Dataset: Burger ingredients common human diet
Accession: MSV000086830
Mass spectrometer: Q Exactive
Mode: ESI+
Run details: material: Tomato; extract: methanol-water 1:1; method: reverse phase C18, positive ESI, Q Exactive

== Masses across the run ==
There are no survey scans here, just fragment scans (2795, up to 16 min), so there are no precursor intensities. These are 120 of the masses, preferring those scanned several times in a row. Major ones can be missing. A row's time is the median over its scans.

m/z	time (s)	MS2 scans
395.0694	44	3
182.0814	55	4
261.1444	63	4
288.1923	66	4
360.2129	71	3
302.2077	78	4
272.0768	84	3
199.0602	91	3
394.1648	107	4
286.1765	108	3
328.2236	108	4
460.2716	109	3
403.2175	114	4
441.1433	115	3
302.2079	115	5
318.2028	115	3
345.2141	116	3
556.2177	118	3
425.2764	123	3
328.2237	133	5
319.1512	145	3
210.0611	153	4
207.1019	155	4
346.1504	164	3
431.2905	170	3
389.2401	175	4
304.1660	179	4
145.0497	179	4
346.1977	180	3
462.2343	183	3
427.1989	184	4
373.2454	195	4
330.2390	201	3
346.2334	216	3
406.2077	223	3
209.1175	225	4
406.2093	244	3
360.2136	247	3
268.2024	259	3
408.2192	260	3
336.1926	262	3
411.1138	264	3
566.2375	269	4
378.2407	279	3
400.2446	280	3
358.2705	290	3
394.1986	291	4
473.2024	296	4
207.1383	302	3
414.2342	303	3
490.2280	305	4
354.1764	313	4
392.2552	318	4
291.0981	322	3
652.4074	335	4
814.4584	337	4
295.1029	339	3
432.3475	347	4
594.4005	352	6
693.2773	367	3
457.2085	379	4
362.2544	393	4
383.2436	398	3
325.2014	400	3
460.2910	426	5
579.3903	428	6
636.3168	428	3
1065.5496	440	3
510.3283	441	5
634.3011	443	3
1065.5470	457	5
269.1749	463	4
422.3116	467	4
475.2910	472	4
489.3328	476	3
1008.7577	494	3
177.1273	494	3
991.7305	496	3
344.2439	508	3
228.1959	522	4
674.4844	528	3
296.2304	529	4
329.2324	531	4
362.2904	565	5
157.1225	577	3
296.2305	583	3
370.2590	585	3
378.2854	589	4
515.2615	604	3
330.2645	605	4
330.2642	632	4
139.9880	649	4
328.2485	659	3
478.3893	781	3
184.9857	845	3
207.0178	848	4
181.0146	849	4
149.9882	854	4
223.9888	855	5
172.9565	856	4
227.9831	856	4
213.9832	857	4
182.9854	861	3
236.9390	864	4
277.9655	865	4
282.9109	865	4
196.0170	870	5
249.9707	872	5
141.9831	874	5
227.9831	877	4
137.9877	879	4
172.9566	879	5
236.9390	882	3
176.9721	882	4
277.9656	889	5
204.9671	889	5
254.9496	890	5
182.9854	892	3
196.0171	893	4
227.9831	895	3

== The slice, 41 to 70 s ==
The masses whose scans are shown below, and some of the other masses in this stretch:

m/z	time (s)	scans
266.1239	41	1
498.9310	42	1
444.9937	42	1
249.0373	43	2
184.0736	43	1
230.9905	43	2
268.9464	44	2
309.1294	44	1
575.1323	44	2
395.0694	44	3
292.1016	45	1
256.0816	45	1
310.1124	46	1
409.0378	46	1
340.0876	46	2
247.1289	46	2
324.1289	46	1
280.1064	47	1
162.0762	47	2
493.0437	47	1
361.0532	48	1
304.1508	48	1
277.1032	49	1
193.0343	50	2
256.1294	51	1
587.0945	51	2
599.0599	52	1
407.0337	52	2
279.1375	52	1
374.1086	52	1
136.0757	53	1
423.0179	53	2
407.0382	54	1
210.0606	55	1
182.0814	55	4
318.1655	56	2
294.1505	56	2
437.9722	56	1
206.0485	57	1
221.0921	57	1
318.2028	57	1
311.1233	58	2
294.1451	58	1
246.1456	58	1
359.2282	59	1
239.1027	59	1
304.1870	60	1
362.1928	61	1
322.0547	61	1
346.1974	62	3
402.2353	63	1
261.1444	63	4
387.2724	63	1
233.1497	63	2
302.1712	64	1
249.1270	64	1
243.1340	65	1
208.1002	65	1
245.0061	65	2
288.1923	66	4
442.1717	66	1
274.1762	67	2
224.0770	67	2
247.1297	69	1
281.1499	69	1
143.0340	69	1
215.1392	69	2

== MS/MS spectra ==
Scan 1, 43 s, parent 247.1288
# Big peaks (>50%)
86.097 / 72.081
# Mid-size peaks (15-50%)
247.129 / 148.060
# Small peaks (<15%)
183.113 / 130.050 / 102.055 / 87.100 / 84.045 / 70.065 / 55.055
C10H18N2O5, [M+H]+: Val-Glu or an isomer (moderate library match). CC(C)C(N)C(=O)NC(CCC(=O)O)C(=O)O.
Peaks:
  m/z 55.055 C4H7+ (C6H12N2O5 lost)
  m/z 72.081 C4H10N+ (C6H9NO5 lost)
  m/z 84.045 C4H6NO+ (C6H13NO4 lost)
  m/z 102.055 C4H8NO2+ (C6H11NO3 lost)
  m/z 130.050 C5H8NO3+ (C5H11NO2 lost)
  m/z 148.060 C5H10NO4+ (C5H9NO lost)
  m/z 247.129 precursor

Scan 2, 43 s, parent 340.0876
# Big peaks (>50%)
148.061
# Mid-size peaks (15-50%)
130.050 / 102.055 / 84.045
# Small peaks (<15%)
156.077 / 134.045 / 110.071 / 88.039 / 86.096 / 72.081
By mass alone: 156.077 C6H10N3O2+, 148.061 C5H10NO4+, 130.050 C5H8NO3+, 110.071 C5H8N3+, 102.055 C4H8NO2+, 84.045 C4H6NO+. Possible markers: 84.045 (glutamate or glutamine fragment). Formula: undetermined. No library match.

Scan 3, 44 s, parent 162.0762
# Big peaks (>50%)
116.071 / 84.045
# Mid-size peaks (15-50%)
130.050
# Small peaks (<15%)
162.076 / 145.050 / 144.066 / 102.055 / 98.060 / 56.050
[M+H]+, C6H11NO4, COC(=O)CCC(N)C(=O)O, Glutamic acid gamma methyl ester [level 2].
Peaks:
  m/z 56.050 C3H6N+ (C3H6O4 lost)
  m/z 84.045 C4H6NO+ (C2H6O3 lost)
  m/z 98.060 C5H8NO+ (CH2O2 + H2O lost)
  m/z 102.055 C4H8NO2+ from *CCC(N)C(=O)O
  m/z 116.071 C5H10NO2+ (CH2O2 lost)
  m/z 130.050 C5H8NO3+ (CH4O lost)
  m/z 144.066 C6H10NO3+ (H2O lost)
  m/z 145.050 C6H9O4+ (NH3 lost)
  m/z 162.076 precursor

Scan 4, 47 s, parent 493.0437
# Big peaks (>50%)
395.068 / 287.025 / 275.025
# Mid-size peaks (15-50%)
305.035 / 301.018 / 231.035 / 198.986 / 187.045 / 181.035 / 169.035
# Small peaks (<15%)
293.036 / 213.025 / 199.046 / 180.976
Losses from the precursor: H3PO4 to 395.068. Formula: undetermined. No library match.

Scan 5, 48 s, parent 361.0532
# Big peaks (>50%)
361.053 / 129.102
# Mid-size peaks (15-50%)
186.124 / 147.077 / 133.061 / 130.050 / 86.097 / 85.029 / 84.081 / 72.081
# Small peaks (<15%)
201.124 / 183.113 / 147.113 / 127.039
By mass alone: 147.113 C6H15N2O2+, 147.077 C5H11N2O3+, 130.050 C5H8NO3+, 129.102 C6H13N2O+, 127.039 C6H7O3+, 86.097 C5H12N+, 85.029 C4H5O2+, 84.081 C5H10N+, 72.081 C4H10N+. Possible markers: 86.097 (leucine or isoleucine immonium), 84.081 (lysine or pipecolate immonium). Formula candidates: C13H17N2O6S2+, score 0.35. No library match.

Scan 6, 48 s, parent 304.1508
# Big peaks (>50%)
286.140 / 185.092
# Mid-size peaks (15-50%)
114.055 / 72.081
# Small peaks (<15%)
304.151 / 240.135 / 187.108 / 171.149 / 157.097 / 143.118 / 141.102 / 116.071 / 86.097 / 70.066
Likely formula C12H21N3O6 ([M+H]+, ion C12H22N3O6+).
Candidates for C12H21N3O6 [M+H]+, with the chance of each:
  Nicotianamine, NC(CCNC(CCN1CCC1C(=O)O)C(=O)O)C(=O)O, p=0.48
  not listed, p=0.52
Peaks:
  m/z 70.066 C4H8N+
  m/z 72.081 C4H10N+
  m/z 86.097 C5H12N+
  m/z 114.055 C5H8NO2+ (C7H14N2O4 lost)
  m/z 116.071 C5H10NO2+ (C7H12N2O4 lost)
  m/z 141.102 C7H13N2O+ (C5H9NO5 lost)
  m/z 143.118 C7H15N2O+ (C5H7NO5 lost)
  m/z 157.097 C7H13N2O2+ (C5H9NO4 lost)
  m/z 171.149 C9H19N2O+ (C3H3NO5 lost)
  m/z 185.092 C8H13N2O3+ (C4H9NO3 lost)
  m/z 187.108 C8H15N2O3+ (C4H7NO3 lost)
  m/z 240.135 C11H18N3O3+ (CH2O2 + H2O lost)
  m/z 286.140 C12H20N3O5+ (H2O lost)
  m/z 304.151 precursor

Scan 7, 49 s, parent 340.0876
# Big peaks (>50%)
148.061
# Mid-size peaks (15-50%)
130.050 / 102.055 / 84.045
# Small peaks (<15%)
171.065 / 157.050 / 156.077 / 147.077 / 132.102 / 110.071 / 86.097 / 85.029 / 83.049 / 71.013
Precursor ion composition C11H18NO11+; no structure assigned.
Peaks:
  m/z 84.045 C4H6NO+
  m/z 85.029 C4H5O2+
  m/z 86.097 C5H12N+
  m/z 102.055 C4H8NO2+
  m/z 130.050 C5H8NO3+
  m/z 132.102 C6H14NO2+
  m/z 148.061 C5H10NO4+ (C6H8O7 lost)
  m/z 157.050 C7H9O4+ (C4H9NO7 lost)
  m/z 171.065 C8H11O4+ (C3H7NO7 lost)

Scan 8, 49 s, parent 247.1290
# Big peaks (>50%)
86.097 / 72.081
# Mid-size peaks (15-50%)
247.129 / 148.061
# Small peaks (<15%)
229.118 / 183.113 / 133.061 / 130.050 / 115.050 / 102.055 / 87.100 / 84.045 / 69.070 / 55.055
[M+H]+ of C10H18N2O5; probably Val-Glu, CC(C)C(N)C(=O)NC(CCC(=O)O)C(=O)O or a near isomer. Class: Carboxylic acids and derivatives.
Peaks:
  m/z 55.055 C4H7+ (C6H12N2O5 lost)
  m/z 72.081 C4H10N+ (C6H9NO5 lost)
  m/z 86.097 C5H12N+ (C5H7NO5 lost)
  m/z 130.050 C5H8NO3+ (C5H11NO2 lost)
  m/z 148.061 C5H10NO4+ (C5H9NO lost)
  m/z 183.113 C9H15N2O2+ (CH2O2 + H2O lost)
  m/z 247.129 precursor

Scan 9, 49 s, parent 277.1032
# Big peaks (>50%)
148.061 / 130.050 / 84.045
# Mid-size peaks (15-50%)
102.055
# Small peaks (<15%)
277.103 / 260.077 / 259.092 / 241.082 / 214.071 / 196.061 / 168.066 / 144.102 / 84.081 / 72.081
.gamma.-Glutamyl-L-glutamic Acid, C10H16N2O7, [M+H]+, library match (level 2). SMILES NC(CCC(=O)NC(CCC(=O)O)C(=O)O)C(=O)O No standard was run, so an isomer is possible.
Peaks:
  m/z 84.045 C4H6NO+ (C6H11NO6 lost)
  m/z 84.081 C5H10N+ (C5H7NO7 lost)
  m/z 102.055 C4H8NO2+ from *CCC(N)C(=O)O
  m/z 130.050 C5H8NO3+ from *C(=O)CCC(N)C(=O)O
  m/z 148.061 C5H10NO4+ from *NC(CCC(=O)O)C(=O)O
  m/z 168.066 C8H10NO3+ (C2H7NO4 lost)
  m/z 196.061 C9H10NO4+
  m/z 214.071 C9H12NO5+ (CH5NO2 lost)
  m/z 241.082 C10H13N2O5+ (2 H2O lost)
  m/z 259.092 C10H15N2O6+ (H2O lost)
  m/z 260.077 C10H14NO7+ (NH3 lost)
  m/z 277.103 precursor

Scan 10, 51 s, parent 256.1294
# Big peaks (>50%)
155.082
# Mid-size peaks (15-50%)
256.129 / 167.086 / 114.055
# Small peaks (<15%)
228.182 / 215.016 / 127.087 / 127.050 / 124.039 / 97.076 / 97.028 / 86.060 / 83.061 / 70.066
The ion is C11H18N3O4+. Class: Carboxylic acids and derivatives.
Peaks:
  m/z 83.061 C4H7N2+ (C7H11NO4 lost)
  m/z 97.028 C5H5O2+ (C6H13N3O2 lost)
  m/z 97.076 C5H9N2+ (C6H9NO4 lost)
  m/z 114.055 C5H8NO2+ (C6H10N2O2 lost)
  m/z 124.039 C6H6NO2+ (C5H12N2O2 lost)
  m/z 127.050 C5H7N2O2+ (C6H11NO2 lost)
  m/z 127.087 C6H11N2O+ (C5H7NO3 lost)
  m/z 155.082 C7H11N2O2+ (C4H7NO2 lost)
  m/z 256.129 precursor

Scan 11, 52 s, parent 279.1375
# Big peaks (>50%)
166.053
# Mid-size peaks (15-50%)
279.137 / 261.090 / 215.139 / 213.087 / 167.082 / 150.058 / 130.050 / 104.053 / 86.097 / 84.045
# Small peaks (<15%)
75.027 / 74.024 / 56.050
Likely formula C11H22N2O4S ([M+H]+, ion C11H23N2O4S+). Class: Carboxylic acids and derivatives.
Peaks:
  m/z 56.050 C3H6N+
  m/z 74.024 C2H4NO2+
  m/z 75.027 C3H7S+
  m/z 84.045 C4H6NO+ (C7H17NO3S lost)
  m/z 86.097 C5H12N+ (C6H11NO4S lost)
  m/z 104.053 C4H10NS+ (C7H13NO4 lost)
  m/z 130.050 C5H8NO3+ (C6H15NOS lost)
  m/z 150.058 C5H12NO2S+ (C6H11NO2 lost)
  m/z 166.053 C5H12NO3S+ (C6H11NO lost)
  m/z 167.082 C8H11N2O2+
  m/z 215.139 C10H19N2O3+ (CH4OS lost)
  m/z 279.137 precursor

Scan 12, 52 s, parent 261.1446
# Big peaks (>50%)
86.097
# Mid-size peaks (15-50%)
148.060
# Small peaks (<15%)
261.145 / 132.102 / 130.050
[M+H]+ of C11H20N2O5; probably Leu-Glu, CC(C)CC(N)C(=O)NC(CCC(=O)O)C(=O)O or a near isomer.
Peaks:
  m/z 86.097 C5H12N+ (C6H9NO5 lost)
  m/z 130.050 C5H8NO3+ (C6H13NO2 lost)
  m/z 132.102 C6H14NO2+ (C5H7NO3 lost)
  m/z 148.060 C5H10NO4+ (C6H11NO lost)
  m/z 261.145 precursor

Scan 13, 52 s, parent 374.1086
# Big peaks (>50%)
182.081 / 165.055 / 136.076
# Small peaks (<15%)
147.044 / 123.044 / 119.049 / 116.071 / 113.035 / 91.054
Level 4: C15H20NO10+.
Peaks:
  m/z 119.049 C8H7O+
  m/z 123.044 C7H7O2+
  m/z 147.044 C9H7O2+
  m/z 165.055 C9H9O3+
  m/z 182.081 C9H12NO3+ (C6H8O7 lost)

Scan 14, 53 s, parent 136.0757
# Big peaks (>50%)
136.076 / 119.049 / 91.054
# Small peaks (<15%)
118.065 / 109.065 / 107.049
The ion is C8H10NO+. Possibly formed in the source.
Peaks:
  m/z 91.054 C7H7+ (CH3NO lost)
  m/z 118.065 C8H8N+ (H2O lost)
  m/z 119.049 C8H7O+ (NH3 lost)
  m/z 136.076 precursor

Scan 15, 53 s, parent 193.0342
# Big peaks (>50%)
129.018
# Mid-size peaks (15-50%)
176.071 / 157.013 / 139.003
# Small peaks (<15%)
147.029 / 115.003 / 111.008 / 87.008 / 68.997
Neutral formula C6H8O7 ([M+H]+); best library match Citric acid, SMILES O=C(O)CC(O)(CC(=O)O)C(=O)O.
Peaks:
  m/z 68.997 C3HO2+ (C3H8O5 lost)
  m/z 87.008 C3H3O3+ (C3H6O4 lost)
  m/z 111.008 C5H3O3+
  m/z 115.003 C4H3O4+ (C2H6O3 lost)
  m/z 129.018 C5H5O4+ (CH2O2 + H2O lost)
  m/z 147.029 C5H7O5+ (CH2O2 lost)
  m/z 157.013 C6H5O5+ (2 H2O lost)

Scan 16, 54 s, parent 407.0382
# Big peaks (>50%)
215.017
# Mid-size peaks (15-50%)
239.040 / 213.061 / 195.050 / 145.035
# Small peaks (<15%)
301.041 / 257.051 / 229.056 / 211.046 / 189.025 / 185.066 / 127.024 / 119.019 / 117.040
Formula candidates: C11H18N2NaO9P2+, score 0.51. The first would be C11H18N2O9P2 as [M+Na]+. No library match.

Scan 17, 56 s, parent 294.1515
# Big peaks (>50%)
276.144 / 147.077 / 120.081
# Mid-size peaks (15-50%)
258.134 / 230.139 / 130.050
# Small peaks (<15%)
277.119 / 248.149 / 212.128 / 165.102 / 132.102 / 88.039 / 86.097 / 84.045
By mass alone: 132.102 C6H14NO2+, 120.081 C8H10N+, 88.039 C3H6NO2+, 86.097 C5H12N+, 84.045 C4H6NO+. Possible markers: 120.081 (phenylalanine immonium). Formula: undetermined. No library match.

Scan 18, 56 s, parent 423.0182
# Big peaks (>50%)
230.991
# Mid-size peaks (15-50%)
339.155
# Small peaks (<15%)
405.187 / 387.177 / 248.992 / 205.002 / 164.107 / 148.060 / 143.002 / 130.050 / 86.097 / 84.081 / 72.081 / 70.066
Comes out with scan 15, and the two masses fit one molecule, C6H8O7, as [M+H]+ there and [2M+K]+ here. Going by this scan only: By mass alone: 164.107 C10H14NO+, 130.050 C5H8NO3+, 86.097 C5H12N+, 84.081 C5H10N+, 72.081 C4H10N+, 70.066 C4H8N+. Formula: undetermined. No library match.

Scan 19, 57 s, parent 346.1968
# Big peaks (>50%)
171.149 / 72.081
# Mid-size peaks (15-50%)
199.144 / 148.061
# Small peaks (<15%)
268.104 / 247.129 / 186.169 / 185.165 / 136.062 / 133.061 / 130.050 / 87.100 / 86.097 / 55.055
[M+H]+ of C15H27N3O6; a weak lead is Val-Val-Glu, CC(C)C(N)C(=O)NC(C(=O)NC(CCC(=O)O)C(=O)O)C(C)C or something close to it. Class: Polypeptides.
Peaks:
  m/z 72.081 C4H10N+
  m/z 86.097 C5H12N+
  m/z 133.061 C4H9N2O3+
  m/z 148.061 C5H10NO4+ (C10H18N2O2 lost)
  m/z 171.149 C9H19N2O+ (C6H9NO5 lost)
  m/z 185.165 C10H21N2O+ (C5H7NO5 lost)
  m/z 199.144 C10H19N2O2+ (C5H9NO4 lost)
  m/z 247.129 C10H19N2O5+ (C5H9NO lost)

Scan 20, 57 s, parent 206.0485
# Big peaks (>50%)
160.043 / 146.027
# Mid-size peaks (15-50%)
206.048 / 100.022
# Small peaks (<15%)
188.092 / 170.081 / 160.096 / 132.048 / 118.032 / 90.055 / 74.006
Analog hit: a known compound | CSCCC(NC(C)C(=O)O)C(=O)O | [M+H]+ | delta -16.0313 | -CH4. Likely C7H11NO4S, observed as [M+H]+. The formula is firmer than the structure.
Peaks:
  m/z 74.006 C2H4NS+ (C5H8O4 lost)
  m/z 90.055 C3H8NO2+ (C4H4O2S lost)
  m/z 100.022 C4H6NS+ (C3H6O4 lost)
  m/z 132.048 C5H10NOS+ (C2H2O3 lost)
  m/z 146.027 C5H8NO2S+ (C2H4O2 lost)
  m/z 160.043 C6H10NO2S+ (CH2O2 lost)
  m/z 206.048 precursor

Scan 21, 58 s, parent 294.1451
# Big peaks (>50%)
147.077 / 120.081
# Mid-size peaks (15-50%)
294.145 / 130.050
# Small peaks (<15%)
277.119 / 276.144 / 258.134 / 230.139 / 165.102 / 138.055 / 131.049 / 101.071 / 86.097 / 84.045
Tentative: Phe-Gln (C14H19N3O4, [M+H]+), NC(=O)CCC(NC(=O)C(N)Cc1ccccc1)C(=O)O, or a close isomer.
Peaks:
  m/z 84.045 C4H6NO+
  m/z 86.097 C5H12N+
  m/z 101.071 C4H9N2O+ (C10H11NO3 lost)
  m/z 120.081 C8H10N+ (C6H10N2O4 lost)
  m/z 130.050 C5H8NO3+ (C9H12N2O lost)
  m/z 131.049 C9H7O+ (C5H13N3O3 lost)
  m/z 138.055 C7H8NO2+ (C7H12N2O2 lost)
  m/z 147.077 C5H11N2O3+ (C9H9NO lost)
  m/z 165.102 C9H13N2O+ (C5H7NO3 lost)
  m/z 277.119 C14H17N2O4+ (NH3 lost)
  m/z 294.145 precursor

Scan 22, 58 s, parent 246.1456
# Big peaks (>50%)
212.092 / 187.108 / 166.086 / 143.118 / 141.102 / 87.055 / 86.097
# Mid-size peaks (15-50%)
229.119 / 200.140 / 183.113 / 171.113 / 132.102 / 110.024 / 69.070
The ion is C10H20N3O4+. Class: Carboxylic acids and derivatives.
Peaks:
  m/z 69.070 C5H9+ (C5H11N3O4 lost)
  m/z 86.097 C5H12N+ (C5H8N2O4 lost)
  m/z 87.055 C3H7N2O+ (C7H13NO3 lost)
  m/z 110.024 C5H4NO2+
  m/z 132.102 C6H14NO2+ (C4H6N2O2 lost)
  m/z 141.102 C7H13N2O+ (C3H7NO3 lost)
  m/z 143.118 C7H15N2O+ (C3H5NO3 lost)
  m/z 166.086 C9H12NO2+
  m/z 171.113 C8H15N2O2+ (C2H5NO2 lost)
  m/z 183.113 C9H15N2O2+ (CH5NO2 lost)
  m/z 187.108 C8H15N2O3+ (C2H5NO lost)
  m/z 200.140 C9H18N3O2+ (CH2O2 lost)
  m/z 229.119 C10H17N2O4+ (NH3 lost)

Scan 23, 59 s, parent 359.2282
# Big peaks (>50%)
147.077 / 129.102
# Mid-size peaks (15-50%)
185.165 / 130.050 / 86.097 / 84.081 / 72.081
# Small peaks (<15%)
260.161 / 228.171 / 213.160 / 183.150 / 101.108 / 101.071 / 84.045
Likely formula C16H30N4O5 ([M+H]+, ion C16H31N4O5+). Class: Polypeptides.
Peaks:
  m/z 72.081 C4H10N+
  m/z 84.045 C4H6NO+
  m/z 84.081 C5H10N+
  m/z 86.097 C5H12N+
  m/z 101.071 C4H9N2O+
  m/z 101.108 C5H13N2+
  m/z 129.102 C6H13N2O+
  m/z 130.050 C5H8NO3+
  m/z 147.077 C5H11N2O3+
  m/z 183.150 C10H19N2O+ (C6H12N2O4 lost)
  m/z 185.165 C10H21N2O+ (C6H10N2O4 lost)
  m/z 213.160 C11H21N2O2+ (C5H10N2O3 lost)
  m/z 228.171 C11H22N3O2+ (C5H9NO3 lost)
  m/z 260.161 C11H22N3O4+ (C5H9NO lost)

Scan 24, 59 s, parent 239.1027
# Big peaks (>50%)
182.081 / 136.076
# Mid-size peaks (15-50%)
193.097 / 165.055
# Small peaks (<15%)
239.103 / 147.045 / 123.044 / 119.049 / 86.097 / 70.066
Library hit: Gly-Tyr; C11H14N2O4; [M+H]+; NCC(=O)NC(Cc1ccc(O)cc1)C(=O)O.
Peaks:
  m/z 119.049 C8H7O+ (C3H8N2O3 lost)
  m/z 123.044 C7H7O2+ (C4H8N2O2 lost)
  m/z 136.076 C8H10NO+ tyrosine immonium
  m/z 147.045 C9H7O2+ (C2H8N2O2 lost)
  m/z 165.055 C9H9O3+ from *C(Cc1ccc(O)cc1)C(=O)O
  m/z 182.081 C9H12NO3+ from *NC(Cc1ccc(O)cc1)C(=O)O
  m/z 193.097 C10H13N2O2+ (CH2O2 lost)
  m/z 239.103 precursor

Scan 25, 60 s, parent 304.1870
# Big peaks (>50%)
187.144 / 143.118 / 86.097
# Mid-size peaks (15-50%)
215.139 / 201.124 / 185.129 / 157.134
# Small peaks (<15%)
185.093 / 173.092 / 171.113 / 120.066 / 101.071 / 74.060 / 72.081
Likely formula C13H25N3O5 ([M+H]+, ion C13H26N3O5+). Class: Polypeptides.
Candidates for C13H25N3O5 [M+H]+, with the chance of each:
  Leu-Ala-Thr, CC(C)CC(N)C(=O)NC(C)C(=O)NC(C(=O)O)C(C)O, p=0.11
  not listed, p=0.89
Peaks:
  m/z 72.081 C4H10N+
  m/z 74.060 C3H8NO+
  m/z 86.097 C5H12N+
  m/z 101.071 C4H9N2O+
  m/z 120.066 C4H10NO3+ (C9H16N2O2 lost)
  m/z 143.118 C7H15N2O+ (C6H11NO4 lost)
  m/z 157.134 C8H17N2O+ (C5H9NO4 lost)
  m/z 171.113 C8H15N2O2+ (C5H11NO3 lost)
  m/z 173.092 C7H13N2O3+ (C6H13NO2 lost)
  m/z 185.093 C8H13N2O3+ (C5H13NO2 lost)
  m/z 185.129 C9H17N2O2+ (C4H9NO3 lost)
  m/z 187.144 C9H19N2O2+ (C4H7NO3 lost)
  m/z 201.124 C9H17N2O3+ (C4H9NO2 lost)
  m/z 215.139 C10H19N2O3+ (C3H7NO2 lost)

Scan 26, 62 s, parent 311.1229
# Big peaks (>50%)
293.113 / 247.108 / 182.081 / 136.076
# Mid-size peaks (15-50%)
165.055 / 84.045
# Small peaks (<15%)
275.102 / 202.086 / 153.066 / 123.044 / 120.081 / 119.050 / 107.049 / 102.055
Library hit: alpha-Glutamyl-Tyrosine; C14H18N2O6; [M+H]+; NC(CCC(=O)O)C(O)=NC(Cc1ccc(O)cc1)C(=O)O.
Peaks:
  m/z 84.045 C4H6NO+
  m/z 102.055 C4H8NO2+ from *C(N)CCC(=O)O
  m/z 136.076 C8H10NO+ tyrosine immonium
  m/z 153.066 C7H9N2O2+ (C7H10O4 lost)
  m/z 165.055 C9H9O3+ from *C(Cc1ccc(O)cc1)C(=O)O
  m/z 182.081 C9H12NO3+ (C5H7NO3 lost)
  m/z 202.086 C12H12NO2+ (C2H7NO4 lost)
  m/z 247.108 C13H15N2O3+ (CH2O2 + H2O lost)
  m/z 293.113 C14H17N2O5+ (H2O lost)

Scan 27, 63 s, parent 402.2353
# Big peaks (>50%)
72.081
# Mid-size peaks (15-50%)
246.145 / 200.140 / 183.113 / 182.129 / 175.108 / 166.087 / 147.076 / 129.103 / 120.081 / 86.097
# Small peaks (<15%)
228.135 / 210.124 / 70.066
Likely formula C17H31N5O6 ([M+H]+, ion C17H32N5O6+).
Candidates for C17H31N5O6 [M+H]+, with the chance of each:
  CC(C)C(NC(=O)C(N)CCC(N)=O)C(=O)NC(C(=O)NCC(=O)O)C(C)C (in silico), p=0.19
  not listed, p=0.81
Peaks:
  m/z 70.066 C4H8N+
  m/z 72.081 C4H10N+
  m/z 86.097 C5H12N+
  m/z 120.081 C8H10N+
  m/z 129.103 C6H13N2O+
  m/z 147.076 C5H11N2O3+
  m/z 166.087 C9H12NO2+
  m/z 175.108 C7H15N2O3+
  m/z 182.129 C9H16N3O+
  m/z 183.113 C9H15N2O2+
  m/z 200.140 C9H18N3O2+
  m/z 210.124 C10H16N3O2+ (C7H16N2O4 lost)
  m/z 228.135 C10H18N3O3+ (C7H14N2O3 lost)
  m/z 246.145 C10H20N3O4+ (C7H12N2O2 lost)

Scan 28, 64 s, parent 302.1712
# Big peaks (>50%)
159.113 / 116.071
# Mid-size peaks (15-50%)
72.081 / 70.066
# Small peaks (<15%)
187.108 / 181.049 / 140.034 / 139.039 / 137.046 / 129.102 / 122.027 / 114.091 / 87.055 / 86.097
[M+H]+ of C13H23N3O5; probably Ser-Val-Pro, CC(C)C(NC(=O)C(N)CO)C(=O)N1CCCC1C(=O)O or a near isomer. Class: Carboxylic acids and derivatives.
Peaks:
  m/z 70.066 C4H8N+
  m/z 72.081 C4H10N+
  m/z 86.097 C5H12N+
  m/z 87.055 C3H7N2O+
  m/z 114.091 C6H12NO+ (C7H12N2O4 lost)
  m/z 116.071 C5H10NO2+ (C8H14N2O3 lost)
  m/z 129.102 C6H13N2O+ (C7H11NO4 lost)
  m/z 139.039 C7H7O3+ (C6H17N3O2 lost)
  m/z 140.034 C6H6NO3+ (C7H18N2O2 lost)
  m/z 159.113 C7H15N2O2+ (C6H9NO3 lost)
  m/z 187.108 C8H15N2O3+ (C5H9NO2 lost)

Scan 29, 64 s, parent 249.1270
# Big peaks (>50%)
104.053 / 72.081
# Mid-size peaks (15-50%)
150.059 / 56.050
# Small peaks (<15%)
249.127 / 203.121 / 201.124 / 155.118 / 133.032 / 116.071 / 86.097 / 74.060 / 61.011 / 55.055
[M+H]+ of C10H20N2O3S; a weak lead is met-val, CSCCC(N)C(=O)NC(C(=O)O)C(C)C or something close to it. Class: Carboxylic acids and derivatives.
Candidates for C10H20N2O3S [M+H]+, with the chance of each:
  met-val, CSCCC(N)C(=O)NC(C(=O)O)C(C)C, p=0.11
  CSCCC(NC(=O)C(N)C(C)C)C(=O)O, p=0.05
  not listed, p=0.84
Peaks:
  m/z 55.055 C4H7+ (C6H14N2O3S lost)
  m/z 56.050 C3H6N+ (C7H15NO3S lost)
  m/z 61.011 C2H5S+ (C8H16N2O3 lost)
  m/z 72.081 C4H10N+ (C6H11NO3S lost)
  m/z 86.097 C5H12N+ (C5H9NO3S lost)
  m/z 104.053 C4H10NS+ (C6H11NO3 lost)
  m/z 116.071 C5H10NO2+ (C5H11NOS lost)
  m/z 133.032 C5H9O2S+ (C5H12N2O lost)
  m/z 150.059 C5H12NO2S+ (C5H9NO lost)
  m/z 201.124 C9H17N2O3+ (CH4S lost)
  m/z 249.127 precursor

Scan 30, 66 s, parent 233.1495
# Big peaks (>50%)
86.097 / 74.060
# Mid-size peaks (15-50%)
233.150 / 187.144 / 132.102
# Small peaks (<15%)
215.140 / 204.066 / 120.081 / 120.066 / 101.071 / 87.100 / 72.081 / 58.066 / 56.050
Likely formula C10H20N2O4 ([M+H]+, ion C10H21N2O4+). Class: Carboxylic acids and derivatives.
Peaks:
  m/z 56.050 C3H6N+ (C7H15NO4 lost)
  m/z 72.081 C4H10N+ (C6H11NO4 lost)
  m/z 74.060 C3H8NO+ (C7H13NO3 lost)
  m/z 86.097 C5H12N+ (C5H9NO4 lost)
  m/z 120.066 C4H10NO3+ (C6H11NO lost)
  m/z 120.081 C8H10N+
  m/z 132.102 C6H14NO2+ (C4H7NO2 lost)
  m/z 187.144 C9H19N2O2+ (CH2O2 lost)
  m/z 215.140 C10H19N2O3+ (H2O lost)
  m/z 233.150 precursor

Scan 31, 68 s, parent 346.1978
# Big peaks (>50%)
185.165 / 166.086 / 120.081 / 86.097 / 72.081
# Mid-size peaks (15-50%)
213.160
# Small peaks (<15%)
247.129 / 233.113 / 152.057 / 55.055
[M+H]+ of C15H27N3O6; a weak lead is Leu-Asp-Val, CC(C)CC(N)C(=O)NC(CC(=O)O)C(=O)NC(C(=O)O)C(C)C or something close to it. Class: Polypeptides.
Peaks:
  m/z 72.081 C4H10N+
  m/z 86.097 C5H12N+
  m/z 120.081 C8H10N+
  m/z 166.086 C9H12NO2+ (C6H16N2O4 lost)
  m/z 185.165 C10H21N2O+ (C5H7NO5 lost)
  m/z 213.160 C11H21N2O2+ (C4H7NO4 lost)
  m/z 233.113 C9H17N2O5+ (C6H11NO lost)
  m/z 247.129 C10H19N2O5+ (C5H9NO lost)

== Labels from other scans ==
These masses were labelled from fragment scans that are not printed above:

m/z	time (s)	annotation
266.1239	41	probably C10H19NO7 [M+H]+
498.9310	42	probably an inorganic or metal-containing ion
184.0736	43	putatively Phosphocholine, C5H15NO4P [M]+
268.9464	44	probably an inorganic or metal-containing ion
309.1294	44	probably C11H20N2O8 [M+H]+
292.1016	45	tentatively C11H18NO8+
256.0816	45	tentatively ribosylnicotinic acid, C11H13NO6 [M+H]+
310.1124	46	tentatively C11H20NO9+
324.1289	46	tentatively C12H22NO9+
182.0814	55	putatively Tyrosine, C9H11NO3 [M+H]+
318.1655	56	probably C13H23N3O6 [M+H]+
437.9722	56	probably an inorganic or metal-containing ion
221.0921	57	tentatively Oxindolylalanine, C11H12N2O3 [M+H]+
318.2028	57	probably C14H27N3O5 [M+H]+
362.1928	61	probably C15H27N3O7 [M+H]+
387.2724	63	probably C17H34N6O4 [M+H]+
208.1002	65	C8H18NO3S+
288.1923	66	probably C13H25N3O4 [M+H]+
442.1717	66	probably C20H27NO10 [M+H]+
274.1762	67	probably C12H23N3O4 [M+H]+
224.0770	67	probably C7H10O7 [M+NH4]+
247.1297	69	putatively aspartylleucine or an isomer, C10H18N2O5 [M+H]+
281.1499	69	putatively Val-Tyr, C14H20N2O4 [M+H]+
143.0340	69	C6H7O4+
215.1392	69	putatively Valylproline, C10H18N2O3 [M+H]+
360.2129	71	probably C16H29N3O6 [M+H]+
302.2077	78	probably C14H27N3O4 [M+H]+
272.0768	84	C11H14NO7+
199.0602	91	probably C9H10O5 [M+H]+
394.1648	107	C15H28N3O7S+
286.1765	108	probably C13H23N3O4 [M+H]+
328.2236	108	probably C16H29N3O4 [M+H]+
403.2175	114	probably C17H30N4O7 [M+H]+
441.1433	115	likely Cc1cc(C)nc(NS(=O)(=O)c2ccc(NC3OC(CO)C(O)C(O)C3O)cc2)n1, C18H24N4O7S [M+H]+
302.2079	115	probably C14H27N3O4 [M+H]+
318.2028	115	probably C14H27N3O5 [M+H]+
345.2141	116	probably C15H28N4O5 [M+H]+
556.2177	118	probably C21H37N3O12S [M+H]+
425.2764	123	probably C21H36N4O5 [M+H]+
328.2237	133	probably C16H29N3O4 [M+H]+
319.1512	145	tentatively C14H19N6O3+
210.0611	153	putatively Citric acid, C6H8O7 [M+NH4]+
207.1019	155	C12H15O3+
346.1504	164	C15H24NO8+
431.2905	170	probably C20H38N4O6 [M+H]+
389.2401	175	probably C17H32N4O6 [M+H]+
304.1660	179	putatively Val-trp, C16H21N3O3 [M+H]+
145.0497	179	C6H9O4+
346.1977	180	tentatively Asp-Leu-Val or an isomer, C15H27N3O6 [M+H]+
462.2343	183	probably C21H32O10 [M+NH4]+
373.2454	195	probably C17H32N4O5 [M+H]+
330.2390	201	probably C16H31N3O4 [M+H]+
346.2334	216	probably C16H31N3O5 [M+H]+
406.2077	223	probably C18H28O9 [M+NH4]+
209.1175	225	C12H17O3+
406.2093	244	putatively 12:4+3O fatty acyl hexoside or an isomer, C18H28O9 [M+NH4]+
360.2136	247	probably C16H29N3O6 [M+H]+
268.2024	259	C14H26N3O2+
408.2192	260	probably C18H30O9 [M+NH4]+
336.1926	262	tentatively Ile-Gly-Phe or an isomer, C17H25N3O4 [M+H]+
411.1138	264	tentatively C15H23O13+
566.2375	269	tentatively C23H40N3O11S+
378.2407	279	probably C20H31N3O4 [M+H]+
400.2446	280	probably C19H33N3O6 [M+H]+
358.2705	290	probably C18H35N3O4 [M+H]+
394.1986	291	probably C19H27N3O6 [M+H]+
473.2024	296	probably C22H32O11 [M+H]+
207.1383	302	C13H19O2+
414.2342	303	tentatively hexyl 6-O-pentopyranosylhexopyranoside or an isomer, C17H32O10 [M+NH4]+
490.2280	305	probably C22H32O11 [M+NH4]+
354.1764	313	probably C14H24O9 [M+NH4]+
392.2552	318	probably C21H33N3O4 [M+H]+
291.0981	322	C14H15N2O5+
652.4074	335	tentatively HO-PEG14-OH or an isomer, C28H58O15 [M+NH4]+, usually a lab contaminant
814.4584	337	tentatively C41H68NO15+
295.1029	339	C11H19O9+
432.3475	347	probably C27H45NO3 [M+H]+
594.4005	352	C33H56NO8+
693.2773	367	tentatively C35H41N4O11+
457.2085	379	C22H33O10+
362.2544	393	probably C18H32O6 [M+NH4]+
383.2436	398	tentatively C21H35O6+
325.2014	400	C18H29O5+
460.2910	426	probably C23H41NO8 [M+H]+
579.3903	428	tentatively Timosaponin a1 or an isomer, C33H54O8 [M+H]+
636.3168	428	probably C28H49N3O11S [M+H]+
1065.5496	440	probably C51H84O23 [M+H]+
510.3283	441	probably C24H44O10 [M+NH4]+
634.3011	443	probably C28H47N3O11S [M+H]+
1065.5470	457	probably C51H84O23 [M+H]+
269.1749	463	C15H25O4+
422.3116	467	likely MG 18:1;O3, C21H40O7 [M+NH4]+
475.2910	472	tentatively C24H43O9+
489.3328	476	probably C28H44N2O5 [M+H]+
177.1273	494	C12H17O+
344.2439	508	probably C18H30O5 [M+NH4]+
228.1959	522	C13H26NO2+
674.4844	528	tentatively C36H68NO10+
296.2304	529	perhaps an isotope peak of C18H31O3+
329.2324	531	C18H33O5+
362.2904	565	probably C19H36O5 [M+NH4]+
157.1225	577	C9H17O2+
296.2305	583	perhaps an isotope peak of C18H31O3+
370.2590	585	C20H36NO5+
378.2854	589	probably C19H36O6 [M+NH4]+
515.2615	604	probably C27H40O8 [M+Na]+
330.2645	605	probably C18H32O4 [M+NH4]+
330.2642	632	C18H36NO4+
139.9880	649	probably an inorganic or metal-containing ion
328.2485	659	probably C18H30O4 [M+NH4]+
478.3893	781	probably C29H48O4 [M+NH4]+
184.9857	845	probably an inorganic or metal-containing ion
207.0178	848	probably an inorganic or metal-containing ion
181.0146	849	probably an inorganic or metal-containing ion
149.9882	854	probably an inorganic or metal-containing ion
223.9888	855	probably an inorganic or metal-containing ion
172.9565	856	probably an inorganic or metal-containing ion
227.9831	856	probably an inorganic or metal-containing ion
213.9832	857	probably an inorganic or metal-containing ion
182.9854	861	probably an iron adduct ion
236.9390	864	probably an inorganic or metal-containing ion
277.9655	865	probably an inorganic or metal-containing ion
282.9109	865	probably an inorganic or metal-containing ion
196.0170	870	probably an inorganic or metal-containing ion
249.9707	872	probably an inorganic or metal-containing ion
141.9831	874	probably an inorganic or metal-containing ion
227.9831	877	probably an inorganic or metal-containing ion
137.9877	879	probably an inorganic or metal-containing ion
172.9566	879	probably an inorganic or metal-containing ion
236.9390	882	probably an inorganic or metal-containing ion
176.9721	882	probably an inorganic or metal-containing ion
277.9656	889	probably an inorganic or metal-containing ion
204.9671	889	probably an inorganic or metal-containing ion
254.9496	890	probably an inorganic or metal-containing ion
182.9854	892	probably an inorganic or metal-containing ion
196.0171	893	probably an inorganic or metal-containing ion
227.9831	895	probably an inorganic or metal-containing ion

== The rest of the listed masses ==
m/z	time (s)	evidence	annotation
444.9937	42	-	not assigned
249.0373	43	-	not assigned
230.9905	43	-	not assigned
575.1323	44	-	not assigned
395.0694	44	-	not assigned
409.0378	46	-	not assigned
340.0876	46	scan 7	C11H18NO11+
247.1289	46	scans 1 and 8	likely Val-Glu or an isomer, C10H18N2O5 [M+H]+
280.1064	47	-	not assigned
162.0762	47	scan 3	putatively Glutamic acid gamma methyl ester, C6H11NO4 [M+H]+
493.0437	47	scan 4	not assigned
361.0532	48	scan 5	not assigned
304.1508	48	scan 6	probably C12H21N3O6 [M+H]+
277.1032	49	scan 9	putatively .gamma.-Glutamyl-L-glutamic Acid, C10H16N2O7 [M+H]+
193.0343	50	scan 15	putatively Citric acid, C6H8O7 [M+H]+
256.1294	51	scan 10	C11H18N3O4+
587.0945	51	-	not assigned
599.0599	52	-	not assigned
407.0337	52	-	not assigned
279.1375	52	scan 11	probably C11H22N2O4S [M+H]+
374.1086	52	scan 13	C15H20NO10+
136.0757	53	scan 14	C8H10NO+
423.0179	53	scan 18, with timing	probably [2M+K]+ of the molecule that gives 193.0343 (putatively Citric acid)
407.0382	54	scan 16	not assigned
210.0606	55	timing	probably [M+NH4]+ of the molecule that gives 193.0343 (putatively Citric acid)
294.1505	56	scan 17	not assigned
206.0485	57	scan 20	probably C7H11NO4S [M+H]+
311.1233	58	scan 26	putatively alpha-Glutamyl-Tyrosine, C14H18N2O6 [M+H]+
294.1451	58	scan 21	tentatively Phe-Gln or an isomer, C14H19N3O4 [M+H]+
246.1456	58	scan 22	C10H20N3O4+
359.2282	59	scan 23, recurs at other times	probably C16H30N4O5 [M+H]+ (perhaps background, or a peak's tail)
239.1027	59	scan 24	putatively Gly-Tyr, C11H14N2O4 [M+H]+
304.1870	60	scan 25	probably C13H25N3O5 [M+H]+
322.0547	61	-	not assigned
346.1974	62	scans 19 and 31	tentatively Val-Val-Glu or an isomer, C15H27N3O6 [M+H]+
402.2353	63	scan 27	probably C17H31N5O6 [M+H]+
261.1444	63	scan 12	likely Leu-Glu or an isomer, C11H20N2O5 [M+H]+
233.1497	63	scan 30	probably C10H20N2O4 [M+H]+
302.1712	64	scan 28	likely Ser-Val-Pro or an isomer, C13H23N3O5 [M+H]+
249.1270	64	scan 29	tentatively met-val or an isomer, C10H20N2O3S [M+H]+
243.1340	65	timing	probably [M+H-H2O]+ of the molecule that gives 261.1444 (likely Leu-Glu or an isomer)
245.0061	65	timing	probably [M+K]+ of the molecule that gives 224.0770 (C7H10O7)
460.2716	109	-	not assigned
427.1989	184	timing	probably [M+H-H2O]+ of the molecule that gives 462.2343 (C21H32O10)
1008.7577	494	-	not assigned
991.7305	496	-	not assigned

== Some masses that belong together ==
- At 50 s, 3 masses probably come from one molecule, putatively Citric acid (C6H8O7): 193.0343 [M+H]+, 210.0606 [M+NH4]+ and 423.0179 [2M+K]+.
- At 63 s, 2 masses probably come from one molecule, likely Leu-Glu or an isomer (C11H20N2O5): 261.1444 [M+H]+ and 243.1340 [M+H-H2O]+.
- At 67 s, 2 masses probably come from one molecule, C7H10O7: 224.0770 [M+NH4]+ and 245.0061 [M+K]+.
- At 183 s, 2 masses probably come from one molecule, C21H32O10: 462.2343 [M+NH4]+ and 427.1989 [M+H-H2O]+.